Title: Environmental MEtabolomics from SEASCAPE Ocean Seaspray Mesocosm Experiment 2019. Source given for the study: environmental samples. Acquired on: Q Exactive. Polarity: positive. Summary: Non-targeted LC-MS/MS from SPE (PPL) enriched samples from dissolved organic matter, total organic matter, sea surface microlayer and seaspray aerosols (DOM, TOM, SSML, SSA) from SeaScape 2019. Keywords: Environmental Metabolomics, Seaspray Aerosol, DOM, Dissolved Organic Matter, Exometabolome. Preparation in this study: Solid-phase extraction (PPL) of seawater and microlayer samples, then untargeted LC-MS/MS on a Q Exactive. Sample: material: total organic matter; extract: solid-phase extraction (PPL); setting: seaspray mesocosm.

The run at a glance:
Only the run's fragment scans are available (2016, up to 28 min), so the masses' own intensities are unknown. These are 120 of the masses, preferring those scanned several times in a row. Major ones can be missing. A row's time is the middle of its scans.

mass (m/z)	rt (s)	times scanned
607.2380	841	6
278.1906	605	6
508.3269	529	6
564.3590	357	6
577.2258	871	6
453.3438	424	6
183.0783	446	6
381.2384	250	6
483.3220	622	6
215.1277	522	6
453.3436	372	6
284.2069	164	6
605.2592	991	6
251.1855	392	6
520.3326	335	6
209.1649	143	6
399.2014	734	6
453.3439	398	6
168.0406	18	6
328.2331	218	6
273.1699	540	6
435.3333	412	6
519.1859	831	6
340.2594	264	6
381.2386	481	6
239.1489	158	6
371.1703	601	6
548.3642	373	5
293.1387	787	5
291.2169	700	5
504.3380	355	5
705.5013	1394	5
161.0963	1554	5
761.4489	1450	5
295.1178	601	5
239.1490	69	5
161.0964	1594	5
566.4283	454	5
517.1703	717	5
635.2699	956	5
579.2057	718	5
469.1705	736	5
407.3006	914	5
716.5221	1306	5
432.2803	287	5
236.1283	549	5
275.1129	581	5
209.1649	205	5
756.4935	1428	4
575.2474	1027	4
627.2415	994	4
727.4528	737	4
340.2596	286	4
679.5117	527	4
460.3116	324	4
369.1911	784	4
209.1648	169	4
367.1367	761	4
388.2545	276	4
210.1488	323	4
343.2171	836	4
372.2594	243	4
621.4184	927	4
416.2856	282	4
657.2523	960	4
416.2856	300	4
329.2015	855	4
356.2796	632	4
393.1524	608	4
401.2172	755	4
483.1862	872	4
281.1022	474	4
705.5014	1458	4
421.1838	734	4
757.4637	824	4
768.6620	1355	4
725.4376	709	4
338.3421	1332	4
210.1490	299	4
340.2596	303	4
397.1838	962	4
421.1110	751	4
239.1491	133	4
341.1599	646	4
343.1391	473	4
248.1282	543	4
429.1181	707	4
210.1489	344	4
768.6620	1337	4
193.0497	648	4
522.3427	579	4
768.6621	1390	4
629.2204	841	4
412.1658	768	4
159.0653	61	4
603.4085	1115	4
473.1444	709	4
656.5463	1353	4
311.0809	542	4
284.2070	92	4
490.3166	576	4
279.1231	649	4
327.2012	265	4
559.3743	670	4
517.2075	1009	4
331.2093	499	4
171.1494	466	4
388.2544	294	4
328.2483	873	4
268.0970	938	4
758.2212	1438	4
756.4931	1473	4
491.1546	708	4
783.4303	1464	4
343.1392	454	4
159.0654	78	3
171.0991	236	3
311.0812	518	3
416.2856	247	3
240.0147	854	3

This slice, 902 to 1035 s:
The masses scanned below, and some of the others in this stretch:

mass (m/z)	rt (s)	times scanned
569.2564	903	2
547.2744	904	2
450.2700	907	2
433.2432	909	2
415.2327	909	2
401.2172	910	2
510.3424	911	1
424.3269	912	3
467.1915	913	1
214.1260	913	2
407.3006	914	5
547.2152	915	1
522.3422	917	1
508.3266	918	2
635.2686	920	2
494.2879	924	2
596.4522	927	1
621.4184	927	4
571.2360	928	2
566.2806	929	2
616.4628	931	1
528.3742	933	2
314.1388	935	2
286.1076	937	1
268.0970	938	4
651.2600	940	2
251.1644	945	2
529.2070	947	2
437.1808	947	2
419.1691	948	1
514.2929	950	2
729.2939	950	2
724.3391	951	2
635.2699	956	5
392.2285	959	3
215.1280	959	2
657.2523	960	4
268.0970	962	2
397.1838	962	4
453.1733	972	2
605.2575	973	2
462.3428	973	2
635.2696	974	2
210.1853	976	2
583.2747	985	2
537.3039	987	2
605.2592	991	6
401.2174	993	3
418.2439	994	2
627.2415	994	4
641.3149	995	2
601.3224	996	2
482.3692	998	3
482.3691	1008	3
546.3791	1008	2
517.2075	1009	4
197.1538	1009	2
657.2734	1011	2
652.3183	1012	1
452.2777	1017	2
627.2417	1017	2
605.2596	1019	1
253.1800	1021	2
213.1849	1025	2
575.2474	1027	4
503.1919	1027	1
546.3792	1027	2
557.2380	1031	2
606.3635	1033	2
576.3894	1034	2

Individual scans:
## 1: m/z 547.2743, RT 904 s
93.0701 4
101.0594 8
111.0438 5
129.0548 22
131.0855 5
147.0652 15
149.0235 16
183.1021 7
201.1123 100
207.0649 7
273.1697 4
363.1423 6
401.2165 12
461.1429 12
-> C26H43O12+; most likely C26H42O12 as [M+H]+. No structure assigned. Estimated probability 0.77.
Structure candidates for C26H42O12 [M+H]+, most likely first: O=C(O)CCCCC(=O)OCCCCOC(=O)CCCCC(=O)OCCCCOC(=O)CCCCC(=O)O (in silico), p=16%; none of these, p=84%
Peaks: m/z 401.2165 C20H33O8+; m/z 273.1697 C14H25O5+; m/z 207.0649 C11H11O4+; m/z 201.1123 C10H17O4+; m/z 183.1021 C10H15O3+; m/z 149.0235 C8H5O3+; m/z 147.0652 C6H11O4+; m/z 131.0855 C10H11+; m/z 129.0548 C6H9O3+; m/z 111.0438 C6H7O2+; m/z 101.0594 C5H9O2+; m/z 93.0701 C7H9+

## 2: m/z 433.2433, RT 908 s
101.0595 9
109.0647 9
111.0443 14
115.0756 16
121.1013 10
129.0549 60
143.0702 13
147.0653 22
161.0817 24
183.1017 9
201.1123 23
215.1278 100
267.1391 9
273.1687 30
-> Composition C21H37O9+; not identified further. Estimated probability 0.98.
Peaks: m/z 215.1278 C11H19O4+; m/z 201.1123 C10H17O4+; m/z 183.1017 C10H15O3+; m/z 161.0817 C7H13O4+; m/z 147.0653 C6H11O4+; m/z 143.0702 C7H11O3+; m/z 129.0549 C6H9O3+; m/z 121.1013 C9H13+; m/z 115.0756 C6H11O2+; m/z 111.0443 C6H7O2+; m/z 109.0647 C7H9O+; m/z 101.0595 C5H9O2+

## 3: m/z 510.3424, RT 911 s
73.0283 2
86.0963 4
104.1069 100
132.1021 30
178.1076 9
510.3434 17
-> Composition C28H48NO7+; not identified further. Estimated probability 0.91. Likely class: Fatty Acyls.
Peaks: m/z 510.3434 precursor; m/z 178.1076 C7H16NO4+; m/z 132.1021 C6H14NO2+; m/z 104.1069 C5H14NO+

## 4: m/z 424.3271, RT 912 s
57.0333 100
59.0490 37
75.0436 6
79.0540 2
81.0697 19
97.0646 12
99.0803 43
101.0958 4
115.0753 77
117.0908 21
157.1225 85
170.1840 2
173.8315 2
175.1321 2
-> Tentatively C=CCOCC(C)OCC(C)OCC(C)OCC(C)OCC(C)OCC(C)O (C21H42O7, [M+NH4]+). Estimated probability 0.62. Likely class: Organooxygen compounds.
Structure candidates for C21H42O7 [M+NH4]+, most likely first: C=CCOCC(C)OCC(C)OCC(C)OCC(C)OCC(C)OCC(C)O, p=62%; C=CCOC(C)COC(C)COC(C)COC(C)COC(C)COC(C)CO (in silico), p=3%; none of these, p=35%
Peaks: m/z 157.1225 C9H17O2+; m/z 117.0908 C6H13O2+; m/z 115.0753 C6H11O2+; m/z 101.0958 C6H13O+; m/z 99.0803 C6H11O+; m/z 97.0646 C6H9O+; m/z 81.0697 C6H9+; m/z 75.0436 C3H7O2+; m/z 59.0490 C3H7O+; m/z 57.0333 C3H5O+

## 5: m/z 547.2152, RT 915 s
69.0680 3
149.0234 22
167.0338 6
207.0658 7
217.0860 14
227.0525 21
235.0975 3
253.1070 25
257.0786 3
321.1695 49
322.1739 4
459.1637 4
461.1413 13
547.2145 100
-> C26H36NaO11+; most likely C26H36O11 as [M+Na]+. No structure assigned. Estimated probability 0.82.
Peaks: m/z 547.2145 precursor; m/z 461.1413 C21H26NaO10+ (C5H10O lost); m/z 321.1695 C18H25O5+; m/z 257.0786 C13H14NaO4+; m/z 253.1070 C13H17O5+; m/z 235.0975 C13H15O4+; m/z 227.0525 C8H12NaO6+; m/z 217.0860 C13H13O3+; m/z 207.0658 C11H11O4+; m/z 167.0338 C8H7O4+; m/z 149.0234 C8H5O3+

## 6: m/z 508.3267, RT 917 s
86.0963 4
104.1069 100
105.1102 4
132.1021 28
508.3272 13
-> Likely CCC=CCC=CCC=CCC=CCC=CCC(=O)OCC(O)COC(OCC[N+](C)(C)C)C(=O)[O-] or a close isomer (C28H45NO7, [M+H]+). Estimated probability 0.71.
Peaks: m/z 508.3272 precursor; m/z 132.1021 C6H14NO2+; m/z 104.1069 C5H14NO+

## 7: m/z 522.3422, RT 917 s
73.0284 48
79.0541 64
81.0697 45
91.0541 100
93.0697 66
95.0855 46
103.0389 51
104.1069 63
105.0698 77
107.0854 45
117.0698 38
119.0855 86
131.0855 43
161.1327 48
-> Ion formula probably C29H48NO7+. Estimated probability 0.81.
Peaks: m/z 161.1327 C12H17+; m/z 131.0855 C10H11+; m/z 119.0855 C9H11+; m/z 117.0698 C9H9+; m/z 107.0854 C8H11+; m/z 105.0698 C8H9+; m/z 104.1069 C5H14NO+; m/z 103.0389 C4H7O3+; m/z 95.0855 C7H11+; m/z 93.0697 C7H9+; m/z 91.0541 C7H7+; m/z 81.0697 C6H9+; m/z 79.0541 C6H7+; m/z 73.0284 C3H5O2+

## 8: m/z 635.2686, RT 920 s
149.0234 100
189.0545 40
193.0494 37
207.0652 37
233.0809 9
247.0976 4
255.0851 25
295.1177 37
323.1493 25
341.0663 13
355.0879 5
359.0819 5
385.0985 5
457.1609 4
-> Ion formula probably C32H43O13+. This ion alone may not settle the call. Estimated probability 0.66.
Peaks: m/z 385.0985 C13H21O13+; m/z 359.0819 C11H19O13+; m/z 355.0879 C12H19O12+; m/z 341.0663 C18H13O7+; m/z 323.1493 C17H23O6+; m/z 295.1177 C15H19O6+; m/z 233.0809 C13H13O4+; m/z 207.0652 C11H11O4+; m/z 193.0494 C10H9O4+; m/z 189.0545 C11H9O3+; m/z 149.0234 C8H5O3+

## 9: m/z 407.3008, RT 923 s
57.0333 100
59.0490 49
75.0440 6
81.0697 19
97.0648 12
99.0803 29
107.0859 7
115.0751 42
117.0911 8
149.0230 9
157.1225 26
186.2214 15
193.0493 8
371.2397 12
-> Appears at about the same time as scan 4, and together they fit one molecule, C21H42O7, as [M+NH4]+ there and [M+H]+ here. Tentatively C=CCOCC(C)OCC(C)OCC(C)OCC(C)OCC(C)OCC(C)O (C21H42O7, [M+H]+). Estimated probability 0.52.
Structure candidates for C21H42O7 [M+H]+, most likely first: C=CCOCC(C)OCC(C)OCC(C)OCC(C)OCC(C)OCC(C)O, p=52%; none of these, p=48%
Peaks: m/z 157.1225 C9H17O2+; m/z 117.0911 C6H13O2+; m/z 115.0751 C6H11O2+; m/z 107.0859 C8H11+; m/z 99.0803 C6H11O+; m/z 97.0648 C6H9O+; m/z 81.0697 C6H9+; m/z 75.0440 C3H7O2+; m/z 59.0490 C3H7O+; m/z 57.0333 C3H5O+

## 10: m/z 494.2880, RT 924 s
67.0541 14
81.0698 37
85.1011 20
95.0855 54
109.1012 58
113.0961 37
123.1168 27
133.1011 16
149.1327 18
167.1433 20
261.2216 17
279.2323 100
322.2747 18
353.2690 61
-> A weak lead: LPE 18:2;O, C23H44NO8P, [M+H]+. Estimated probability 0.77.
Peaks: m/z 353.2690 C21H37O4+; m/z 322.2747 C20H36NO2+; m/z 279.2323 C18H31O2+; m/z 261.2216 C18H29O+; m/z 167.1433 C11H19O+; m/z 149.1327 C11H17+; m/z 133.1011 C10H13+; m/z 123.1168 C9H15+; m/z 113.0961 C7H13O+; m/z 109.1012 C8H13+; m/z 95.0855 C7H11+; m/z 85.1011 C6H13+; m/z 81.0698 C6H9+; m/z 67.0541 C5H7+

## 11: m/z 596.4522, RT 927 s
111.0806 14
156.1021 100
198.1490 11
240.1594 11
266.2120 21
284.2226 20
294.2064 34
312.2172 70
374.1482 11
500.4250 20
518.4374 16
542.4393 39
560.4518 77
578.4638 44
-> C34H62NO7+; most likely C34H61NO7 as [M+H]+. No structure assigned. Estimated probability 0.79.
Peaks: m/z 312.2172 C17H30NO4+; m/z 294.2064 C17H28NO3+; m/z 284.2226 C16H30NO3+; m/z 266.2120 C16H28NO2+; m/z 240.1594 C13H22NO3+; m/z 198.1490 C11H20NO2+; m/z 156.1021 C8H14NO2+; m/z 111.0806 C7H11O+

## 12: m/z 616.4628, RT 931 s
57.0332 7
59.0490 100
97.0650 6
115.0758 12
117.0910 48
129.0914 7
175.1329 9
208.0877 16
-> [M+NH4]+ of C30H62O11, probably PPG (10), CC(O)COC(C)COC(C)COC(C)COC(C)COC(C)COC(C)COC(C)COC(C)COC(C)CO. Estimated probability 0.80.
Structure candidates for C30H62O11 [M+NH4]+, most likely first: PPG (10), CC(O)COC(C)COC(C)COC(C)COC(C)COC(C)COC(C)COC(C)COC(C)COC(C)CO, p=80%; CC(O)COC(C)COC(C)COC(C)COC(C)COCC(C)OCC(C)OCC(C)OCC(C)OCC(C)O, p=6%; none of these, p=14%
Peaks: m/z 208.0877 C15H12O+•; m/z 175.1329 C9H19O3+; m/z 129.0914 C7H13O2+; m/z 117.0910 C6H13O2+; m/z 115.0758 C6H11O2+; m/z 97.0650 C6H9O+; m/z 59.0490 C3H7O+; m/z 57.0332 C3H5O+

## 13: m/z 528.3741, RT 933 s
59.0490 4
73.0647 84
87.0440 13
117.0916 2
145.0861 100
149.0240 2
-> C25H54NO10+; most likely C25H50O10 as [M+NH4]+. No structure assigned. Estimated probability 0.84.
Peaks: m/z 145.0861 C7H13O3+; m/z 87.0440 C4H7O2+; m/z 73.0647 C4H9O+

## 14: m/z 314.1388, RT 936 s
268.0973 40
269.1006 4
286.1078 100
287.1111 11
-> [M+H]+ of C18H19NO4, probably Coumarin 314, CCOC(=O)c1cc2cc3c4c(c2oc1=O)CCCN4CCC3. Estimated probability 0.86. Likely class: Coumarins and derivatives.
Structure candidates for C18H19NO4 [M+H]+, most likely first: Coumarin 314, CCOC(=O)c1cc2cc3c4c(c2oc1=O)CCCN4CCC3, p=86%; none of these, p=14%
Peaks: m/z 286.1078 C16H16NO4+ (C2H4 lost); m/z 268.0973 C16H14NO3+ (C2H6O lost)

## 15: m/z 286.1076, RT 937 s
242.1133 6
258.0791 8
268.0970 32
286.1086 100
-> [M+H]+ of C16H15NO4, probably Coumarin 343, O=C(O)c1cc2cc3c4c(c2oc1=O)CCCN4CCC3. Estimated probability 0.74.
Structure candidates for C16H15NO4 [M+H]+, most likely first: Coumarin 343, O=C(O)c1cc2cc3c4c(c2oc1=O)CCCN4CCC3, p=74%; none of these, p=26%
Peaks: m/z 286.1086 precursor; m/z 268.0970 C16H14NO3+ (H2O lost)

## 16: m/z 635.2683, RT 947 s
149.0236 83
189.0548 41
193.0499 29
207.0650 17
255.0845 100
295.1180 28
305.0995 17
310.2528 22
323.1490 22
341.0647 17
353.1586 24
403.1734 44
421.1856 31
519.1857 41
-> Ion formula probably C32H43O13+. This ion alone may not settle the call. Estimated probability 0.63.
Peaks: m/z 519.1857 C26H31O11+; m/z 421.1856 C22H29O8+; m/z 353.1586 C18H25O7+; m/z 341.0647 C18H13O7+; m/z 323.1490 C17H23O6+; m/z 295.1180 C15H19O6+; m/z 207.0650 C11H11O4+; m/z 193.0499 C10H9O4+; m/z 189.0548 C11H9O3+; m/z 149.0236 C8H5O3+

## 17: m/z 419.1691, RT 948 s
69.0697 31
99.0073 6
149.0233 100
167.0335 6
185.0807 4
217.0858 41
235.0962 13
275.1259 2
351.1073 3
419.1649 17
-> Ion formula probably C22H27O8+. Estimated probability 0.66.
Peaks: m/z 235.0962 C13H15O4+; m/z 217.0858 C13H13O3+; m/z 167.0335 C8H7O4+; m/z 149.0233 C8H5O3+; m/z 99.0073 C4H3O3+; m/z 69.0697 C5H9+

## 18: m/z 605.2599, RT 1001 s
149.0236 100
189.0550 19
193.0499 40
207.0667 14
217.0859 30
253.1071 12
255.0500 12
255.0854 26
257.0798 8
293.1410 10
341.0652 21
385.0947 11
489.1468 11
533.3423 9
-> C31H41O12+; most likely C31H40O12 as [M+H]+. No structure assigned. Estimated probability 0.84.
Peaks: m/z 341.0652 C18H13O7+; m/z 255.0854 C12H15O6+; m/z 255.0500 C11H11O7+; m/z 253.1071 C13H17O5+; m/z 217.0859 C13H13O3+; m/z 193.0499 C10H9O4+; m/z 189.0550 C11H9O3+; m/z 149.0236 C8H5O3+

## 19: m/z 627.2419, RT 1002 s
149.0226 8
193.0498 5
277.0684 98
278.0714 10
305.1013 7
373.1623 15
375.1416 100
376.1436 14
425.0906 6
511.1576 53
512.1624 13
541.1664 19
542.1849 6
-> Appears at about the same time as scan 18, and the two masses fit one molecule, C31H40O12, as [M+H]+ there and [M+Na]+ here. The ion is then C31H40NaO12+.
Peaks: m/z 541.1664 C26H30NaO11+ (C5H10O lost); m/z 511.1576 C25H28NaO10+; m/z 375.1416 C18H24NaO7+; m/z 373.1623 C19H26NaO6+; m/z 305.1013 C16H17O6+; m/z 277.0684 C12H14NaO6+; m/z 193.0498 C10H9O4+; m/z 149.0226 C8H5O3+

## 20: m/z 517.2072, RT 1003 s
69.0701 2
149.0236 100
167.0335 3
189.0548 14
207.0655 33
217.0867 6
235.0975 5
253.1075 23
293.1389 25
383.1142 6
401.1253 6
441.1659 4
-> C27H33O10+; most likely C27H32O10 as [M+H]+. No structure assigned. Estimated probability 0.85.
Peaks: m/z 293.1389 C16H21O5+; m/z 253.1075 C13H17O5+; m/z 217.0867 C13H13O3+; m/z 207.0655 C11H11O4+; m/z 189.0548 C11H9O3+; m/z 149.0236 C8H5O3+

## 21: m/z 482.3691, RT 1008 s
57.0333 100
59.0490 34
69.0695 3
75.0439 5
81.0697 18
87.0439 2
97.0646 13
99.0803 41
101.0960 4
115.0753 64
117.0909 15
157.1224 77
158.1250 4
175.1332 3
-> C24H52NO8+; most likely C24H48O8 as [M+NH4]+. No structure assigned. Estimated probability 0.89. Likely class: Organooxygen compounds.
Structure candidates for C24H48O8 [M+NH4]+, most likely first: C=CCOCC(C)OCC(C)OCC(C)OCC(C)OCC(C)OCC(C)OCC(C)O (in silico), p=22%; none of these, p=78%
Peaks: m/z 157.1224 C9H17O2+; m/z 117.0909 C6H13O2+; m/z 115.0753 C6H11O2+; m/z 101.0960 C6H13O+; m/z 99.0803 C6H11O+; m/z 97.0646 C6H9O+; m/z 81.0697 C6H9+; m/z 75.0439 C3H7O2+; m/z 59.0490 C3H7O+; m/z 57.0333 C3H5O+

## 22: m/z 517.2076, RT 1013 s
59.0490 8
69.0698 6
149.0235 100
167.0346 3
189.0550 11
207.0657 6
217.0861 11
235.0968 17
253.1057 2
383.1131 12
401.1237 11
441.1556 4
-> C27H33O10+; most likely C27H32O10 as [M+H]+. No structure assigned. Estimated probability 0.73.
Peaks: m/z 441.1556 C24H25O8+ (C3H8O2 lost); m/z 401.1237 C21H21O8+; m/z 383.1131 C21H19O7+; m/z 235.0968 C13H15O4+; m/z 217.0861 C13H13O3+; m/z 207.0657 C11H11O4+; m/z 189.0550 C11H9O3+; m/z 149.0235 C8H5O3+; m/z 69.0698 C5H9+; m/z 59.0490 C3H7O+

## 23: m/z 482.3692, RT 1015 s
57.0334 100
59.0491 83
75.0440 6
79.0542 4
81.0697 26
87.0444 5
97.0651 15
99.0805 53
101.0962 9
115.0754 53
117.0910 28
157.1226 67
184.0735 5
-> C24H52NO8+; most likely C24H48O8 as [M+NH4]+. No structure assigned. Estimated probability 0.89. Likely class: Organooxygen compounds.
Structure candidates for C24H48O8 [M+NH4]+, most likely first: C=CCOCC(C)OCC(C)OCC(C)OCC(C)OCC(C)OCC(C)OCC(C)O (in silico), p=22%; none of these, p=78%
Peaks: m/z 157.1226 C9H17O2+; m/z 117.0910 C6H13O2+; m/z 115.0754 C6H11O2+; m/z 101.0962 C6H13O+; m/z 99.0805 C6H11O+; m/z 97.0651 C6H9O+; m/z 87.0444 C4H7O2+; m/z 81.0697 C6H9+; m/z 79.0542 C6H7+; m/z 75.0440 C3H7O2+; m/z 59.0491 C3H7O+; m/z 57.0334 C3H5O+

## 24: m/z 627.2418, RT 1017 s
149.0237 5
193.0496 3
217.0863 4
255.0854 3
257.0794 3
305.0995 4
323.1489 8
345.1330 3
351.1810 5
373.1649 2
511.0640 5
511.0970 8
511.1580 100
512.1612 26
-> C31H40NaO12+; most likely C31H40O12 as [M+Na]+. No structure assigned. Estimated probability 0.77.
Peaks: m/z 511.1580 C25H28NaO10+; m/z 351.1810 C19H27O6+; m/z 323.1489 C17H23O6+; m/z 149.0237 C8H5O3+

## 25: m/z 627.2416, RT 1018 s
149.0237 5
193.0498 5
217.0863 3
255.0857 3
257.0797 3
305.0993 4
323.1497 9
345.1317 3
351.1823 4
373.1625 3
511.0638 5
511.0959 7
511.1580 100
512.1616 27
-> C31H40NaO12+; most likely C31H40O12 as [M+Na]+. No structure assigned. Estimated probability 0.77.
Peaks: m/z 511.1580 C25H28NaO10+; m/z 323.1497 C17H23O6+; m/z 193.0498 C10H9O4+; m/z 149.0237 C8H5O3+

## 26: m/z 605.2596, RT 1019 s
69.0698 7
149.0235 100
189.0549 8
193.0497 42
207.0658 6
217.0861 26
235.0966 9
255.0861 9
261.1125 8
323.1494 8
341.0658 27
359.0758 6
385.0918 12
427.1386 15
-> Comes out with scan 24, and together they fit one molecule, C31H40O12, as [M+Na]+ there and [M+H]+ here. So this ion is probably C31H41O12+.
Peaks: m/z 427.1386 C23H23O8+; m/z 385.0918 C20H17O8+; m/z 359.0758 C18H15O8+; m/z 341.0658 C18H13O7+; m/z 323.1494 C17H23O6+; m/z 261.1125 C15H17O4+; m/z 255.0861 C12H15O6+; m/z 235.0966 C13H15O4+; m/z 217.0861 C13H13O3+; m/z 207.0658 C11H11O4+; m/z 193.0497 C10H9O4+; m/z 189.0549 C11H9O3+; m/z 149.0235 C8H5O3+; m/z 69.0698 C5H9+

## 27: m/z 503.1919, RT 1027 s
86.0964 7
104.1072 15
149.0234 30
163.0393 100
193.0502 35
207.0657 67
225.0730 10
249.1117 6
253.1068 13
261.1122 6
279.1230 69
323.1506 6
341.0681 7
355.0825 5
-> Fragments with one fitting formula: 104.1072 C5H14NO+, 86.0964 C5H12N+.

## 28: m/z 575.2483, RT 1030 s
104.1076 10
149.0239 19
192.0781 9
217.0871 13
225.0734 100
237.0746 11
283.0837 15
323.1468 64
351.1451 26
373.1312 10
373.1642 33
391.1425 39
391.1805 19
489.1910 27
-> C28H40NaO11+; most likely C28H40O11 as [M+Na]+. No structure assigned. A better scan would help confirm this. Estimated probability 0.77.
Peaks: m/z 373.1642 C21H25O6+; m/z 323.1468 C15H24NaO6+; m/z 225.0734 C9H14NaO5+; m/z 149.0239 C8H5O3+

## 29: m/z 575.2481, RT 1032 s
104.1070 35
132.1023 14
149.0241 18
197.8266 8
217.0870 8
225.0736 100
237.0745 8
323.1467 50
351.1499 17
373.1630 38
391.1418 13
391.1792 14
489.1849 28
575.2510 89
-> Fragments with one fitting formula: 132.1023 C6H14NO2+, 104.1070 C5H14NO+. Often a marker: 104.1070 (choline); isomers are possible.

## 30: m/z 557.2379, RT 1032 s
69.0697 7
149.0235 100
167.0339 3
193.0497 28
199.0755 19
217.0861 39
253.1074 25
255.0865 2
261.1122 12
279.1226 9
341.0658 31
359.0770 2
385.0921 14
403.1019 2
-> Ion formula probably C30H37O10+. Estimated probability 0.57.
Peaks: m/z 385.0921 C20H17O8+; m/z 341.0658 C18H13O7+; m/z 279.1226 C15H19O5+; m/z 261.1122 C15H17O4+; m/z 253.1074 C13H17O5+; m/z 217.0861 C13H13O3+; m/z 199.0755 C13H11O2+; m/z 193.0497 C10H9O4+; m/z 149.0235 C8H5O3+; m/z 69.0697 C5H9+

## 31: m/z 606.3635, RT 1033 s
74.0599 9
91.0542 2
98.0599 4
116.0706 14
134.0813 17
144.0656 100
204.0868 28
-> Formula candidates: C33H52NO9+ 0.79. Fragments with one fitting formula: 144.0656 C6H10NO3+, 134.0813 C5H12NO3+, 116.0706 C5H10NO2+, 74.0599 C3H8NO+.

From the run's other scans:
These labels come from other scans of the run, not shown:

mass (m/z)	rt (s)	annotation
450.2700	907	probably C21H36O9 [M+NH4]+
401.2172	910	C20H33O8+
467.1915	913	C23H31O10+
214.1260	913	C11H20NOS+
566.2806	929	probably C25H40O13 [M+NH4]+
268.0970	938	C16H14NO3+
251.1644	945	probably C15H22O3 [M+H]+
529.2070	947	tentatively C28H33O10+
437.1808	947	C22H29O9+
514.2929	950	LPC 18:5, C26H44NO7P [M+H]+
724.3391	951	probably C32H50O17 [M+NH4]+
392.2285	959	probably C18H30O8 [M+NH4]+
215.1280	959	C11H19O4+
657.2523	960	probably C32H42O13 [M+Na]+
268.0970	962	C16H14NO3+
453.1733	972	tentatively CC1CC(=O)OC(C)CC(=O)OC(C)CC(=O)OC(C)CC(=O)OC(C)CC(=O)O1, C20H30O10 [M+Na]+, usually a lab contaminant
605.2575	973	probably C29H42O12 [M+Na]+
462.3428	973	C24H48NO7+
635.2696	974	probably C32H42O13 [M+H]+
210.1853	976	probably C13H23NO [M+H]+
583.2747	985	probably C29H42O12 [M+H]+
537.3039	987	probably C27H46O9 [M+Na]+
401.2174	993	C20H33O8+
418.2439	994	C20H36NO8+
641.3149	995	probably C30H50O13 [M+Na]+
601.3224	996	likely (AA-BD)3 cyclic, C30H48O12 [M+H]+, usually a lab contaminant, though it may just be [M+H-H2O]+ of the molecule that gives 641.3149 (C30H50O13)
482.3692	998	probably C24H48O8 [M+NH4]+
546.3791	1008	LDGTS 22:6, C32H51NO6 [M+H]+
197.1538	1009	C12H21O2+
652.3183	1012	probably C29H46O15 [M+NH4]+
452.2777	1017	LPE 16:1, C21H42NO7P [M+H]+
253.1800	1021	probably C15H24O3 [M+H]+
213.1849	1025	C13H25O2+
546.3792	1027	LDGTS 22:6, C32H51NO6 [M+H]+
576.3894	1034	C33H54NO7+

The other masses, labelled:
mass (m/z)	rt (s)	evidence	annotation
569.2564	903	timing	probably [M+Na]+ of the molecule that gives 547.2744 (C26H42O12)
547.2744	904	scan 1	probably C26H42O12 [M+H]+
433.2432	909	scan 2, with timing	probably [M+H]+ of the molecule that gives 450.2700 (C21H36O9)
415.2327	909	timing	probably [M+H-H2O]+ of the molecule that gives 450.2700 (C21H36O9)
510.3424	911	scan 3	C28H48NO7+
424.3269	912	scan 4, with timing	probably [M+NH4]+ of the molecule that gives 407.3006 (tentatively C=CCOCC(C)OCC(C)OCC(C)OCC(C)OCC(C)OCC(C)O), usually a lab contaminant
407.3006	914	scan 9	tentatively C=CCOCC(C)OCC(C)OCC(C)OCC(C)OCC(C)OCC(C)O, C21H42O7 [M+H]+, usually a lab contaminant
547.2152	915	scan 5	probably C26H36O11 [M+Na]+
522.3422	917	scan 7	tentatively C29H48NO7+
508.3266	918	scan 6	likely CCC=CCC=CCC=CCC=CCC=CCC(=O)OCC(O)COC(OCC[N+](C)(C)C)C(=O)[O-] or an isomer, C28H45NO7 [M+H]+
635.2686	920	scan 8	tentatively C32H43O13+
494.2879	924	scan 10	tentatively LPE 18:2;O, C23H44NO8P [M+H]+
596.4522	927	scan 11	probably C34H61NO7 [M+H]+
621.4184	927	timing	probably [M+Na]+ of the molecule that gives 616.4628 (likely PPG (10)), usually a lab contaminant
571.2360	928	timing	probably [M+Na]+ of the molecule that gives 566.2806 (C25H40O13)
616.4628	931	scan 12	likely PPG (10), C30H62O11 [M+NH4]+, usually a lab contaminant
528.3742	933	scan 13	probably C25H50O10 [M+NH4]+
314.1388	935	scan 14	likely Coumarin 314, C18H19NO4 [M+H]+, usually a lab contaminant
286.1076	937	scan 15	likely Coumarin 343, C16H15NO4 [M+H]+, usually a lab contaminant
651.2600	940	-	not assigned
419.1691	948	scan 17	tentatively C22H27O8+
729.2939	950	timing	probably [M+Na]+ of the molecule that gives 724.3391 (C32H50O17)
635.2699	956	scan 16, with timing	probably [M+H]+ of the molecule that gives 657.2523 (C32H42O13)
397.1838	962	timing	probably [M+Na]+ of the molecule that gives 392.2285 (C18H30O8)
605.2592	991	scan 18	probably C31H40O12 [M+H]+
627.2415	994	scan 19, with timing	probably [M+Na]+ of the molecule that gives 605.2592 (C31H40O12)
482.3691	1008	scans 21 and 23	probably C24H48O8 [M+NH4]+
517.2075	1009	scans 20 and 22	probably C27H32O10 [M+H]+
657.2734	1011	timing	probably [M+Na]+ of the molecule that gives 652.3183 (C29H46O15)
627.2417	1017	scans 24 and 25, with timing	probably [M+Na]+ of the molecule that gives 605.2596 (C31H40O12)
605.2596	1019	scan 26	probably C31H40O12 [M+H]+
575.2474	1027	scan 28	probably C28H40O11 [M+Na]+
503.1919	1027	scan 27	not assigned
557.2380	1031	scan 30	tentatively C30H37O10+
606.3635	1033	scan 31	not assigned

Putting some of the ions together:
- At 904 s, 2 masses probably come from one molecule, C26H42O12: 547.2744 [M+H]+ and 569.2564 [M+Na]+.
- At 907 s, 3 masses probably come from one molecule, C21H36O9: 450.2700 [M+NH4]+, 433.2432 [M+H]+ and 415.2327 [M+H-H2O]+.
- At 914 s, 2 masses probably come from one molecule, tentatively C=CCOCC(C)OCC(C)OCC(C)OCC(C)OCC(C)OCC(C)O (C21H42O7), usually a lab contaminant: 407.3006 [M+H]+ and 424.3269 [M+NH4]+.
- At 929 s, 2 masses probably come from one molecule, C25H40O13: 566.2806 [M+NH4]+ and 571.2360 [M+Na]+.
- At 931 s, 2 masses probably come from one molecule, likely PPG (10) (C30H62O11), usually a lab contaminant: 616.4628 [M+NH4]+ and 621.4184 [M+Na]+.
- At 951 s, 2 masses probably come from one molecule, C32H50O17: 724.3391 [M+NH4]+ and 729.2939 [M+Na]+.
- At 959 s, 2 masses probably come from one molecule, C18H30O8: 392.2285 [M+NH4]+ and 397.1838 [M+Na]+.
- At 960 s, 2 masses probably come from one molecule, C32H42O13: 657.2523 [M+Na]+ and 635.2699 [M+H]+.
- At 991 s, 2 masses probably come from one molecule, C31H40O12: 605.2592 [M+H]+ and 627.2415 [M+Na]+.
- At 1012 s, 2 masses probably come from one molecule, C29H46O15: 652.3183 [M+NH4]+ and 657.2734 [M+Na]+.
- At 1019 s, 2 masses probably come from one molecule, C31H40O12: 605.2596 [M+H]+ and 627.2417 [M+Na]+.